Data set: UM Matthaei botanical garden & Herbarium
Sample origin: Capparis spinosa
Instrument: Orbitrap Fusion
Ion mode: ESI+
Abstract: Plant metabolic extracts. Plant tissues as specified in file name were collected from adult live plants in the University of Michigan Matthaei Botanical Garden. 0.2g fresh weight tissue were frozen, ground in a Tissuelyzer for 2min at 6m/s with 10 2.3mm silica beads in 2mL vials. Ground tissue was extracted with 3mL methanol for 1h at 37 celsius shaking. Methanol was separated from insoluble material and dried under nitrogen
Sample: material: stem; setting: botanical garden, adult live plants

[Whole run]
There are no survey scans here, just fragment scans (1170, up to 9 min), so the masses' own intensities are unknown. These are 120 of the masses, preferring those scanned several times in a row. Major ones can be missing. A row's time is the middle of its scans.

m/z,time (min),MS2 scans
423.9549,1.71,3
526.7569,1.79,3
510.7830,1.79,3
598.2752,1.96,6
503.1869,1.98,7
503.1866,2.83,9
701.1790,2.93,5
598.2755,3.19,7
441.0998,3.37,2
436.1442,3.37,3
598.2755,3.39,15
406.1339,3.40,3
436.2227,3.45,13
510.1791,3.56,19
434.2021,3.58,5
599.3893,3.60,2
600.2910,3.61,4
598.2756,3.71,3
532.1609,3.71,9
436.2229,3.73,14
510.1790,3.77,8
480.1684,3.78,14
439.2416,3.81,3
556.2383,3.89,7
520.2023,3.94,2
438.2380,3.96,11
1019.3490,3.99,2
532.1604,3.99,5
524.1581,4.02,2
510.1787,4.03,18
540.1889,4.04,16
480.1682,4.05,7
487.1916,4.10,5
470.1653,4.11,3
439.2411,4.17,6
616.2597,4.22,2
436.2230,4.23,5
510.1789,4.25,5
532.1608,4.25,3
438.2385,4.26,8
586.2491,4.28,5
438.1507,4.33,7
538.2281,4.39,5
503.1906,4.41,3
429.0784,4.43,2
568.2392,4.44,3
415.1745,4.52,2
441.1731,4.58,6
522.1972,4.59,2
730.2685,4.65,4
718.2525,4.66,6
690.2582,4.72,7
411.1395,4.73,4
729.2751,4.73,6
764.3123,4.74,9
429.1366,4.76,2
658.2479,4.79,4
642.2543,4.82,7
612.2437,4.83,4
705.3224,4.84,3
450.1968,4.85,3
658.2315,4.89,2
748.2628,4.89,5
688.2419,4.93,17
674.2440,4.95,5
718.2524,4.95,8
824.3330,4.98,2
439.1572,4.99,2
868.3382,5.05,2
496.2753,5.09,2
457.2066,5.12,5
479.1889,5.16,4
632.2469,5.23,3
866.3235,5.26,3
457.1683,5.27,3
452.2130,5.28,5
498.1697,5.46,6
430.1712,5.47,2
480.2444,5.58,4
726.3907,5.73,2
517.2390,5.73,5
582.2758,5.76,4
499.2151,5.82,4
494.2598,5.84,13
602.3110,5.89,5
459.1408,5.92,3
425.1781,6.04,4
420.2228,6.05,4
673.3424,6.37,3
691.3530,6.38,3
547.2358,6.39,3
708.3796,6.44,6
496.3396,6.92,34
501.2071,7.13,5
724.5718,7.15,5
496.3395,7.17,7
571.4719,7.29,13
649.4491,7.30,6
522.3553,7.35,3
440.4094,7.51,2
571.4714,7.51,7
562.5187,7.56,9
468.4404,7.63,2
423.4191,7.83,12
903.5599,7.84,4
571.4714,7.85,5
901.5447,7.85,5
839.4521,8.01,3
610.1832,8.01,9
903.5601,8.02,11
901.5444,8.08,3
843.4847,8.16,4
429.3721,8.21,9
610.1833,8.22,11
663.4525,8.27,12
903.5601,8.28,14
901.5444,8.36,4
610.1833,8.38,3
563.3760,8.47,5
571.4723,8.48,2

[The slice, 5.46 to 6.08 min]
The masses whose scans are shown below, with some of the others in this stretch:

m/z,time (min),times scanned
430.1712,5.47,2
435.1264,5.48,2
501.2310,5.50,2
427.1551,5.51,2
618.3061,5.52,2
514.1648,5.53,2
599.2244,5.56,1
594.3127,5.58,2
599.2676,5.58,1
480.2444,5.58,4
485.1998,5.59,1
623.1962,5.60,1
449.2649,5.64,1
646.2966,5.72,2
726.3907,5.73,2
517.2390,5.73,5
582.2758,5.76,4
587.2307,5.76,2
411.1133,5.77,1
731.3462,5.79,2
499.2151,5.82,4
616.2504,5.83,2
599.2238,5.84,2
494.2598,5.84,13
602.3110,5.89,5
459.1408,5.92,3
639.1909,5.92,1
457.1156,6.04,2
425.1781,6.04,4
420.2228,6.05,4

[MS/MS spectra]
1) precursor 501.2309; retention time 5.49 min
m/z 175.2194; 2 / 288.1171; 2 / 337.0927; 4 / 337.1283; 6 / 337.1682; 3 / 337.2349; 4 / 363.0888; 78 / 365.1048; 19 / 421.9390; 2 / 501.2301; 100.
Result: Ion formula probably C22H38NaO11+. Likely class: Fatty Acyls.
Fragment ions: 501.2301 = precursor; 365.1048 = C12H22NaO11+; 363.0888 = C12H20NaO11+; 337.2349 = C18H34NaO4+

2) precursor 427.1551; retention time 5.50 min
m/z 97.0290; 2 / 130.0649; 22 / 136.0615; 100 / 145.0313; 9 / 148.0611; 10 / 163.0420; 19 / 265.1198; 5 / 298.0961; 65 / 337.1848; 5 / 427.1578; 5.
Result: By mass alone: 136.0615 C5H6N5+, 130.0649 C9H8N+. Ranked ion formulas (unconfirmed): C20H23N6O3S+, score 0.28.

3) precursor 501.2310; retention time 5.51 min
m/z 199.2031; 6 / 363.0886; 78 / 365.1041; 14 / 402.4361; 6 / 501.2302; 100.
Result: Ion formula probably C22H38NaO11+. Likely class: Fatty Acyls.
Fragment ions: 501.2302 = precursor; 365.1041 = C12H22NaO11+; 363.0886 = C12H20NaO11+

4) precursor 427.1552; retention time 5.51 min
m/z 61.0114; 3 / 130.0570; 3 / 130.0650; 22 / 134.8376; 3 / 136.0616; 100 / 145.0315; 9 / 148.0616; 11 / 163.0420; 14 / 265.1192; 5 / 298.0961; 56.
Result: By mass alone: 136.0616 C5H6N5+, 130.0650 C9H8N+. Ranked ion formulas (unconfirmed): C20H23N6O3S+, score 0.32.

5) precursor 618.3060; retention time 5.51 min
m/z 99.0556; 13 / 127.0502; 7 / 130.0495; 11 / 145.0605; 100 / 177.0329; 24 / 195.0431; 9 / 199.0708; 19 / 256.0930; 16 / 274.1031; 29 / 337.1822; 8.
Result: By mass alone: 145.0605 C5H9N2O3+, 130.0495 C5H8NO3+, 127.0502 C5H7N2O2+, 99.0556 C4H7N2O+. Ranked ion formulas (unconfirmed): C28H48N3O10S+, score 0.10.

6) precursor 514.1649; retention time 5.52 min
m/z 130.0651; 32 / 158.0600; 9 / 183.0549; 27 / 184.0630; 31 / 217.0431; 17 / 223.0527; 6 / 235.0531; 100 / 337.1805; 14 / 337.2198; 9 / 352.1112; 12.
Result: Precursor loses C6H10O5 to 352.1112. By mass alone: 130.0651 C9H8N+.

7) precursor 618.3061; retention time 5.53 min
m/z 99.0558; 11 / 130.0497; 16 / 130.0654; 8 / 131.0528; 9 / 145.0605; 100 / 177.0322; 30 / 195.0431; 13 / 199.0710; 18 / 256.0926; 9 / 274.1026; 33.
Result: By mass alone: 145.0605 C5H9N2O3+, 130.0654 C9H8N+, 130.0497 C5H8NO3+, 99.0558 C4H7N2O+.

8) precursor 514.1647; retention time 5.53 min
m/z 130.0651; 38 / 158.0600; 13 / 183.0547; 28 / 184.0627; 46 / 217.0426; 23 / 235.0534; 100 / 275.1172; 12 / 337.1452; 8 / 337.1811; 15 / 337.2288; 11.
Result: By mass alone: 130.0651 C9H8N+. Ranked ion formulas (unconfirmed): C25H28N3O7S+, score 0.11.

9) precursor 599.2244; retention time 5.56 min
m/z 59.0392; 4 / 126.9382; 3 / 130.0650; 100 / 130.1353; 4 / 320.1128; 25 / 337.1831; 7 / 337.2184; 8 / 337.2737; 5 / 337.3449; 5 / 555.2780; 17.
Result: Ion formula probably C28H37O14+. The selected precursor is its M+2 isotope peak.

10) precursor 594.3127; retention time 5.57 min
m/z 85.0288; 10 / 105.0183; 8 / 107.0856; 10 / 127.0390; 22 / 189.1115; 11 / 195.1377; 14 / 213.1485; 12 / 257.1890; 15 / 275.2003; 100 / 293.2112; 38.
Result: Likely formula C27H44O13 ([M+NH4]+, ion C27H48NO13+).
Fragment ions: 293.2112 = C18H29O3+; 275.2003 = C18H27O2+; 257.1890 = C18H25O+; 213.1485 = C12H21O3+; 195.1377 = C12H19O2+; 189.1115 = C9H17O4+; 127.0390 = C6H7O3+; 107.0856 = C8H11+; 105.0183 = C3H5O4+; 85.0288 = C4H5O2+

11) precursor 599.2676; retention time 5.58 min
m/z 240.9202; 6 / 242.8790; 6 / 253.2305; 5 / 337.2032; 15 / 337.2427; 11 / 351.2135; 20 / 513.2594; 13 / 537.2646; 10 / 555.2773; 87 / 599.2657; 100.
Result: Appears at about the same time as scan 10, and together they fit one molecule, C27H44O13, as [M+NH4]+ there and [M+Na]+ here. So this ion is probably C27H44NaO13+.
Fragment ions: 599.2657 = precursor; 555.2773 = C26H44NaO11+; 537.2646 = C26H42NaO10+; 351.2135 = C18H32NaO5+

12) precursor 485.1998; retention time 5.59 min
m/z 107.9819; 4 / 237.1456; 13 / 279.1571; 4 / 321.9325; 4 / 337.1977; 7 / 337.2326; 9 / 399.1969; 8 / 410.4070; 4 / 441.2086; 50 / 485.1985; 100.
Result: Likely formula C21H34O11 ([M+Na]+, ion C21H34NaO11+).
Fragment ions: 485.1985 = precursor; 441.2086 = C20H34NaO9+; 399.1969 = C18H32NaO8+; 337.1977 = C17H30NaO5+; 279.1571 = C14H24NaO4+; 237.1456 = C12H22NaO3+

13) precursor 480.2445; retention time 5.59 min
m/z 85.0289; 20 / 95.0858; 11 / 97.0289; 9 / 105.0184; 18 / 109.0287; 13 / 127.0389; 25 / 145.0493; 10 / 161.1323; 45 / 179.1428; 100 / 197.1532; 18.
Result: Comes out with scan 12, and together they fit one molecule, C21H34O11, as [M+Na]+ there and [M+NH4]+ here. The ion is then C21H38NO11+.
Fragment ions: 197.1532 = C12H21O2+; 179.1428 = C12H19O+; 161.1323 = C12H17+; 145.0493 = C6H9O4+; 127.0389 = C6H7O3+; 109.0287 = C6H5O2+; 105.0184 = C3H5O4+; 97.0289 = C5H5O2+; 95.0858 = C7H11+; 85.0289 = C4H5O2+

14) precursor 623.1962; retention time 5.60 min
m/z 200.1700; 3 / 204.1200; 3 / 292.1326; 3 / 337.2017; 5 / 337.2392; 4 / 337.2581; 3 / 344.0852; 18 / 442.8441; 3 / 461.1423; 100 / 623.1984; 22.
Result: Likely formula C29H34O15 ([M+H]+, ion C29H35O15+). A better scan would help confirm this.
Fragment ions: 623.1984 = precursor; 461.1423 = C23H25O10+; 337.2017 = C19H29O5+

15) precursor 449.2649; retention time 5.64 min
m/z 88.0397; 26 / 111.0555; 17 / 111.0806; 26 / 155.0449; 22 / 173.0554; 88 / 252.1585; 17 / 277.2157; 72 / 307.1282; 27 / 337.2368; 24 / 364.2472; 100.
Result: By mass alone: 173.0554 C6H9N2O4+, 155.0449 C6H7N2O3+, 111.0806 C7H11O+, 111.0555 C5H7N2O+, 88.0397 C3H6NO2+. Ranked ion formulas (unconfirmed): C24H37N2O6+, score 0.36.

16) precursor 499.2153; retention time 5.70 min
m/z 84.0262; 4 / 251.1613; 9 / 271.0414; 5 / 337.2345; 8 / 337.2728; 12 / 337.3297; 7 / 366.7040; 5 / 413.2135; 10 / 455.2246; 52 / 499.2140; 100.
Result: Likely formula C22H36O11 ([M+Na]+, ion C22H36NaO11+).
Fragment ions: 499.2140 = precursor; 455.2246 = C21H36NaO9+; 413.2135 = C19H34NaO8+; 337.2345 = C18H34NaO4+; 271.0414 = C9H12NaO8+; 251.1613 = C13H24NaO3+

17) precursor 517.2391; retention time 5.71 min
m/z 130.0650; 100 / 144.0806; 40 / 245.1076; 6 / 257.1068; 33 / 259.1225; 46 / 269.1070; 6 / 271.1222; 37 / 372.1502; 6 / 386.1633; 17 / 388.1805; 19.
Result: Likely formula C36H28N4 ([M+H]+, ion C36H29N4+). Likely class: Indoles and derivatives.
Possible structures for C36H28N4 [M+H]+ (probability): c1ccc2c3c([nH]c2c1)Cc1c([nH]c2ccccc12)Cc1c([nH]c2ccccc12)Cc1c([nH]c2ccccc12)C3, p=0.40; c1ccc2c3c([nH]c2c1)Cc1[nH]c2ccccc2c1Cc1c([nH]c2ccccc12)Cc1c([nH]c2ccccc12)C3, p=0.06; other, p=0.54
Fragment ions: 388.1805 = C27H22N3+; 386.1633 = C27H20N3+; 372.1502 = C26H18N3+; 271.1222 = C19H15N2+; 269.1070 = C19H13N2+; 259.1225 = C18H15N2+; 257.1068 = C18H13N2+; 245.1076 = C17H13N2+; 144.0806 = C10H10N+; 130.0650 = C9H8N+

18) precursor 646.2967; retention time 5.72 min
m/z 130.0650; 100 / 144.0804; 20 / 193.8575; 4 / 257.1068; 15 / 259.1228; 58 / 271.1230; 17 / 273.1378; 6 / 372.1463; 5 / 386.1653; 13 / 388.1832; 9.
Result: By mass alone: 144.0804 C10H10N+, 130.0650 C9H8N+.

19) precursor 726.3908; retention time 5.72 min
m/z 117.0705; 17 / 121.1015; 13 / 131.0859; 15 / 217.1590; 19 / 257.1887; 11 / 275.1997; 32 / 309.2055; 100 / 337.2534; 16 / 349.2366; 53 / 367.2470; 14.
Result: Ion formula probably C33H60NO16+. A better scan would help confirm this.
Fragment ions: 367.2470 = C21H35O5+; 349.2366 = C21H33O4+; 337.2534 = C24H33O+; 309.2055 = C18H29O4+; 275.1997 = C18H27O2+; 257.1887 = C18H25O+; 217.1590 = C15H21O+; 131.0859 = C10H11+; 121.1015 = C9H13+; 117.0705 = C9H9+

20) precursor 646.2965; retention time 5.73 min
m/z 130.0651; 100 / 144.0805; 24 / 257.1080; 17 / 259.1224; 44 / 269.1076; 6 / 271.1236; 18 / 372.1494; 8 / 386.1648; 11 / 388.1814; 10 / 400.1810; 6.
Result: By mass alone: 144.0805 C10H10N+, 130.0651 C9H8N+.

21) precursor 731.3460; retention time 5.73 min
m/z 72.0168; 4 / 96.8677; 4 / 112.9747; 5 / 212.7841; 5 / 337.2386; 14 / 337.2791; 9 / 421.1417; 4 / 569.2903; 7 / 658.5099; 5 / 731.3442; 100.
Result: Composition C33H56NaO16+; not identified further. This ion alone may not settle the call.

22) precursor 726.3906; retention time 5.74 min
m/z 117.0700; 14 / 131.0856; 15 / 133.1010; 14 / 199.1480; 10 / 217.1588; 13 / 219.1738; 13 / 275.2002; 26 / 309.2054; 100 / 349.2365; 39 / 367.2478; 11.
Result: Likely formula C33H56O16 ([M+NH4]+, ion C33H60NO16+). A better scan would help confirm this.
Fragment ions: 367.2478 = C21H35O5+; 349.2365 = C21H33O4+; 309.2054 = C18H29O4+; 275.2002 = C18H27O2+; 219.1738 = C15H23O+; 217.1588 = C15H21O+; 199.1480 = C15H19+; 133.1010 = C10H13+; 131.0856 = C10H11+; 117.0700 = C9H9+

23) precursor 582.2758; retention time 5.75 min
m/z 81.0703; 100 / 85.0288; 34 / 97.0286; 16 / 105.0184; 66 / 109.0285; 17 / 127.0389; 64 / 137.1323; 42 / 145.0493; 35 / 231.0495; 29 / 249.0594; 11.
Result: Likely formula C25H40O14 ([M+NH4]+, ion C25H44NO14+).
Fragment ions: 249.0594 = C9H13O8+; 231.0495 = C9H11O7+; 145.0493 = C6H9O4+; 137.1323 = C10H17+; 127.0389 = C6H7O3+; 109.0285 = C6H5O2+; 105.0184 = C3H5O4+; 97.0286 = C5H5O2+; 85.0288 = C4H5O2+; 81.0703 = C6H9+

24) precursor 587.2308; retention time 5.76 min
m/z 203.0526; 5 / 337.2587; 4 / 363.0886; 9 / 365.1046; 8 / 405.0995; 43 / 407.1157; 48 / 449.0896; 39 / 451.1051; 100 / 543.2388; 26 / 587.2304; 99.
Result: Comes out with scan 23, and together they fit one molecule, C25H40O14, as [M+NH4]+ there and [M+Na]+ here. That would make the ion C25H40NaO14+.
Fragment ions: 587.2304 = precursor; 543.2388 = C24H40NaO12+; 451.1051 = C15H24NaO14+; 405.0995 = C14H22NaO12+; 365.1046 = C12H22NaO11+; 363.0886 = C12H20NaO11+; 337.2587 = C17H37O6+; 203.0526 = C6H12NaO6+

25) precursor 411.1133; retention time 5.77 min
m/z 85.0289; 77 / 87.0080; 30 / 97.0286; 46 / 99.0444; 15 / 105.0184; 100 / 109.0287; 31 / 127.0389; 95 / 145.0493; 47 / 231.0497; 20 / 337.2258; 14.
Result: Ion formula probably C15H23O13+.
Possible structures for C15H24O14 [M+H-H2O]+ (probability): O=C(O)CC(=O)OCC1OC(OC2C(CO)OC(O)C(O)C2O)C(O)C(O)C1O (in silico), p=0.11; O=C(O)CC(=O)OCC1OC(OCC2OC(O)C(O)C(O)C2O)C(O)C(O)C1O (in silico), p=0.06; other, p=0.83
Fragment ions: 231.0497 = C9H11O7+; 145.0493 = C6H9O4+; 127.0389 = C6H7O3+; 109.0287 = C6H5O2+; 105.0184 = C3H5O4+; 99.0444 = C5H7O2+; 97.0286 = C5H5O2+; 87.0080 = C3H3O3+; 85.0289 = C4H5O2+

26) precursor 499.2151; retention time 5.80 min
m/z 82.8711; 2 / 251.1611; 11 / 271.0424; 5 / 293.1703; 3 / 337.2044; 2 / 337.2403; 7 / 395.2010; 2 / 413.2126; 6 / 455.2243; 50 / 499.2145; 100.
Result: Likely formula C22H36O11 ([M+Na]+, ion C22H36NaO11+).
Fragment ions: 499.2145 = precursor; 455.2243 = C21H36NaO9+; 413.2126 = C19H34NaO8+; 271.0424 = C9H12NaO8+; 251.1611 = C13H24NaO3+

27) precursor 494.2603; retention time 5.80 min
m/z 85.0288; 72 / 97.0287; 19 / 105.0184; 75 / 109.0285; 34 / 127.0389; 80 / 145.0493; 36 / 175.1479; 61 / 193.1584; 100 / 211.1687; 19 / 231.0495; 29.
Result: Elutes with scan 16, and together they fit one molecule, C22H36O11, as [M+Na]+ there and [M+NH4]+ here. So this ion is probably C22H40NO11+.
Fragment ions: 231.0495 = C9H11O7+; 211.1687 = C13H23O2+; 193.1584 = C13H21O+; 175.1479 = C13H19+; 145.0493 = C6H9O4+; 127.0389 = C6H7O3+; 109.0285 = C6H5O2+; 105.0184 = C3H5O4+; 97.0287 = C5H5O2+; 85.0288 = C4H5O2+

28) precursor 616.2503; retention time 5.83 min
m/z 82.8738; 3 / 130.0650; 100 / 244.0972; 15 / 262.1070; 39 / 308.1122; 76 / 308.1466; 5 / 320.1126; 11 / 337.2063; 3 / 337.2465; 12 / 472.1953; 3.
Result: By mass alone: 130.0650 C9H8N+. Ranked ion formulas (unconfirmed): C30H38N3O11+, score 0.11.

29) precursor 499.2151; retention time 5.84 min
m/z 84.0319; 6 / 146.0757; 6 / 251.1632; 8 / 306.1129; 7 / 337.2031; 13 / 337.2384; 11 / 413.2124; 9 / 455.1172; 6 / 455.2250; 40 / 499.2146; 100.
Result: Likely formula C22H36O11 ([M+Na]+, ion C22H36NaO11+). A better scan would help confirm this.
Fragment ions: 499.2146 = precursor; 455.2250 = C21H36NaO9+; 413.2124 = C19H34NaO8+; 337.2384 = C20H33O4+; 251.1632 = C15H23O3+

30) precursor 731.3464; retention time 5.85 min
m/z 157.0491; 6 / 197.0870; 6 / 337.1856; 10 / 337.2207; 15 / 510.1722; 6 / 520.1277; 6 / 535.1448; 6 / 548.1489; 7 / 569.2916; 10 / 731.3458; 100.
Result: Comes out with scan 22, and together they fit one molecule, C33H56O16, as [M+NH4]+ there and [M+Na]+ here. From this scan alone: Ion formula probably C35H55O16+. This ion alone may not settle the call.

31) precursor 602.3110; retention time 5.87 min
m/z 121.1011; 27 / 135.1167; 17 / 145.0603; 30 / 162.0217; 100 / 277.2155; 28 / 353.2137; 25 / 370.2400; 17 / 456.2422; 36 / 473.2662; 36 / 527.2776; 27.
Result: Ion formula probably C28H48N3O9S+. This spectrum alone may not be enough to confirm it.
Fragment ions: 527.2776 = C26H43N2O7S+; 473.2662 = C23H41N2O6S+; 456.2422 = C23H38NO6S+; 370.2400 = C20H36NO3S+; 353.2137 = C20H33O3S+; 277.2155 = C18H29O2+; 162.0217 = C5H8NO3S+; 145.0603 = C5H9N2O3+; 135.1167 = C10H15+; 121.1011 = C9H13+

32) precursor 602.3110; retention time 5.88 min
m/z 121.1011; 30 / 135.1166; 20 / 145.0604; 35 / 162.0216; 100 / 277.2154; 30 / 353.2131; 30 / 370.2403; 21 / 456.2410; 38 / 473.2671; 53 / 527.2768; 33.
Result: Precursor loses C2H5NO2 to 527.2768, C5H7NO3 to 473.2671. By mass alone: 145.0604 C5H9N2O3+, 135.1166 C10H15+, 121.1011 C9H13+. Ranked ion formulas (unconfirmed): C31H49NNaO7S+, score 0.10.

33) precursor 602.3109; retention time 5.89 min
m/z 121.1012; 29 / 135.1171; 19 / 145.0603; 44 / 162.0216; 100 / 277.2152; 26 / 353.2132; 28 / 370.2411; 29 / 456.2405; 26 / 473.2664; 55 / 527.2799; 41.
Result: Precursor loses C2H5NO2 to 527.2799, C5H7NO3 to 473.2664. By mass alone: 145.0603 C5H9N2O3+, 135.1171 C10H15+, 121.1012 C9H13+.

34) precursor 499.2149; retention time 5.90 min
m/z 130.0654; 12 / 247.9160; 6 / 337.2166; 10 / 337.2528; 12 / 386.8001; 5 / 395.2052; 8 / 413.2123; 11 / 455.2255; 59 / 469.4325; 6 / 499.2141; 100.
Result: Ion formula probably C22H36NaO11+.
Fragment ions: 499.2141 = precursor; 455.2255 = C21H36NaO9+; 413.2123 = C19H34NaO8+

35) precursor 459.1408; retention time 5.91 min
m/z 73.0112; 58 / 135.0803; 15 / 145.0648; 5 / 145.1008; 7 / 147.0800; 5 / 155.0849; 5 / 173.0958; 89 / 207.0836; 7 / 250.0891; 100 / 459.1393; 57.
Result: By mass alone: 145.1008 C11H13+, 135.0803 C9H11O+. Ranked ion formulas (unconfirmed): C23H27N2O4S2+, score 0.26.

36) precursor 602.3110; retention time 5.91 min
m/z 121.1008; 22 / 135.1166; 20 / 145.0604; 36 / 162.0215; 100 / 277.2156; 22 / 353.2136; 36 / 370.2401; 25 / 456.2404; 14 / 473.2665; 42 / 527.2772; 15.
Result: Precursor loses C2H5NO2 to 527.2772, C5H7NO3 to 473.2665. By mass alone: 145.0604 C5H9N2O3+, 135.1166 C10H15+, 121.1008 C9H13+.

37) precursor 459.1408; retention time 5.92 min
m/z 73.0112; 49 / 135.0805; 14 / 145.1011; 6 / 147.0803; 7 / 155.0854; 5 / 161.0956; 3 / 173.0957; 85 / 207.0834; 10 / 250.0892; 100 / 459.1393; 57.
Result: By mass alone: 145.1011 C11H13+, 135.0805 C9H11O+. Ranked ion formulas (unconfirmed): C23H27N2O4S2+, score 0.30; C19H27N2O9S+, score 0.12.

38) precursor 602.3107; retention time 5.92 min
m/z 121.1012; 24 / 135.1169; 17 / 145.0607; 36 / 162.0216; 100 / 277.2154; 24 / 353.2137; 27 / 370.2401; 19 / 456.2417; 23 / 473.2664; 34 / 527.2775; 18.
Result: Ion formula probably C28H48N3O9S+. This spectrum alone may not be enough to confirm it.
Fragment ions: 527.2775 = C26H43N2O7S+; 473.2664 = C23H41N2O6S+; 456.2417 = C23H38NO6S+; 370.2401 = C20H36NO3S+; 353.2137 = C20H33O3S+; 277.2154 = C18H29O2+; 162.0216 = C5H8NO3S+; 145.0607 = C5H9N2O3+; 135.1169 = C10H15+; 121.1012 = C9H13+

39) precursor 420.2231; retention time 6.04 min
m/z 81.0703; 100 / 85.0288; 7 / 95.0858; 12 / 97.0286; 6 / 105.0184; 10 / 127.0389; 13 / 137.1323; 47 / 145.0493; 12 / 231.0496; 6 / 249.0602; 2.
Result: Likely formula C19H30O9 ([M+NH4]+, ion C19H34NO9+).
Possible structures for C19H30O9 [M+NH4]+ (probability): C=CC(C)(CCC=C(C)C)OC1OC(COC(=O)CC(=O)O)C(O)C(O)C1O, p=0.44; CC(C)=CCCC(C)=CCOC1OC(COC(=O)CC(=O)O)C(O)C(O)C1O, p=0.33; other, p=0.23
Fragment ions: 231.0496 = C9H11O7+; 145.0493 = C6H9O4+; 137.1323 = C10H17+; 127.0389 = C6H7O3+; 105.0184 = C3H5O4+; 97.0286 = C5H5O2+; 95.0858 = C7H11+; 85.0288 = C4H5O2+; 81.0703 = C6H9+

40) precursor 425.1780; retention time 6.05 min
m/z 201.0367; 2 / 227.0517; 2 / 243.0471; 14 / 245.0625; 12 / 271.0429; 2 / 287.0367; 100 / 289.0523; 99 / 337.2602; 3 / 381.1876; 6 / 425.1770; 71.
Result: Appears at about the same time as scan 39, and together they fit one molecule, C19H30O9, as [M+NH4]+ there and [M+Na]+ here. The ion is then C19H30NaO9+.
Possible structures for C19H30O9 [M+Na]+ (probability): C=CC(C)(CCC=C(C)C)OC1OC(COC(=O)CC(=O)O)C(O)C(O)C1O, p=0.49; CC(C)=CCCC(C)=CCOC1OC(COC(=O)CC(=O)O)C(O)C(O)C1O, p=0.18; other, p=0.33
Fragment ions: 425.1770 = precursor; 381.1876 = C18H30NaO7+; 289.0523 = C9H14NaO9+; 287.0367 = C9H12NaO9+; 245.0625 = C8H14NaO7+; 243.0471 = C8H12NaO7+

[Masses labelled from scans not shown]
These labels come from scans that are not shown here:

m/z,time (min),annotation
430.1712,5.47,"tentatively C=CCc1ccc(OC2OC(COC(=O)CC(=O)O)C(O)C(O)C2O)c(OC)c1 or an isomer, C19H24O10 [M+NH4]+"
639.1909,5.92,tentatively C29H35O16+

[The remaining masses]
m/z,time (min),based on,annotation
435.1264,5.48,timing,probably [M+Na]+ of the molecule that gives 430.1712 (C19H24O10)
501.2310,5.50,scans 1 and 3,tentatively C22H38NaO11+
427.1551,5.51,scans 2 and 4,not assigned
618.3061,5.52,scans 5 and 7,not assigned
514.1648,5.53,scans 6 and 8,not assigned
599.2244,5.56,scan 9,perhaps an isotope peak of C28H37O14+
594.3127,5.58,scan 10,probably C27H44O13 [M+NH4]+
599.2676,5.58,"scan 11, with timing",probably [M+Na]+ of the molecule that gives 594.3127 (C27H44O13)
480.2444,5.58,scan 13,probably C21H34O11 [M+NH4]+
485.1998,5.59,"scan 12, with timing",probably [M+Na]+ of the molecule that gives 480.2444 (C21H34O11)
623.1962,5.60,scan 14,probably C29H34O15 [M+H]+
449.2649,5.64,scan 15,not assigned
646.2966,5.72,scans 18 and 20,not assigned
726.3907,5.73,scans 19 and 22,probably C33H56O16 [M+NH4]+
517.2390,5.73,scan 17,probably C36H28N4 [M+H]+
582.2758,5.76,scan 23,probably C25H40O14 [M+NH4]+
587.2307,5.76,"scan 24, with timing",probably [M+Na]+ of the molecule that gives 582.2758 (C25H40O14)
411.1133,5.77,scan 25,tentatively C15H23O13+
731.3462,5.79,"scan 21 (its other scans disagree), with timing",probably [M+Na]+ of the molecule that gives 726.3907 (C33H56O16)
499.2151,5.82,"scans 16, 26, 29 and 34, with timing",probably [M+Na]+ of the molecule that gives 494.2598 (C22H36O11)
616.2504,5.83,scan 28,not assigned
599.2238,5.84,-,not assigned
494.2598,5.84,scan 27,probably C22H36O11 [M+NH4]+
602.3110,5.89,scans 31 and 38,tentatively C28H48N3O9S+
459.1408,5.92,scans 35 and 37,not assigned
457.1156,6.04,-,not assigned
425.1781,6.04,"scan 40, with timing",probably [M+Na]+ of the molecule that gives 420.2228 (C19H30O9)
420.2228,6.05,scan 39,probably C19H30O9 [M+NH4]+

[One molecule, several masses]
- At 5.47 min, 2 masses probably come from one molecule, tentatively C=CCc1ccc(OC2OC(COC(=O)CC(=O)O)C(O)C(O)C2O)c(OC)c1 or an isomer (C19H24O10): 430.1712 [M+NH4]+ and 435.1264 [M+Na]+.
- At 5.58 min, 2 masses probably come from one molecule, C27H44O13: 594.3127 [M+NH4]+ and 599.2676 [M+Na]+.
- At 5.58 min, 2 masses probably come from one molecule, C21H34O11: 480.2444 [M+NH4]+ and 485.1998 [M+Na]+.
- At 5.73 min, 2 masses probably come from one molecule, C33H56O16: 726.3907 [M+NH4]+ and 731.3462 [M+Na]+.
- At 5.76 min, 2 masses probably come from one molecule, C25H40O14: 582.2758 [M+NH4]+ and 587.2307 [M+Na]+.
- At 5.84 min, 2 masses probably come from one molecule, C22H36O11: 494.2598 [M+NH4]+ and 499.2151 [M+Na]+.
- At 6.05 min, 2 masses probably come from one molecule, C19H30O9: 420.2228 [M+NH4]+ and 425.1781 [M+Na]+.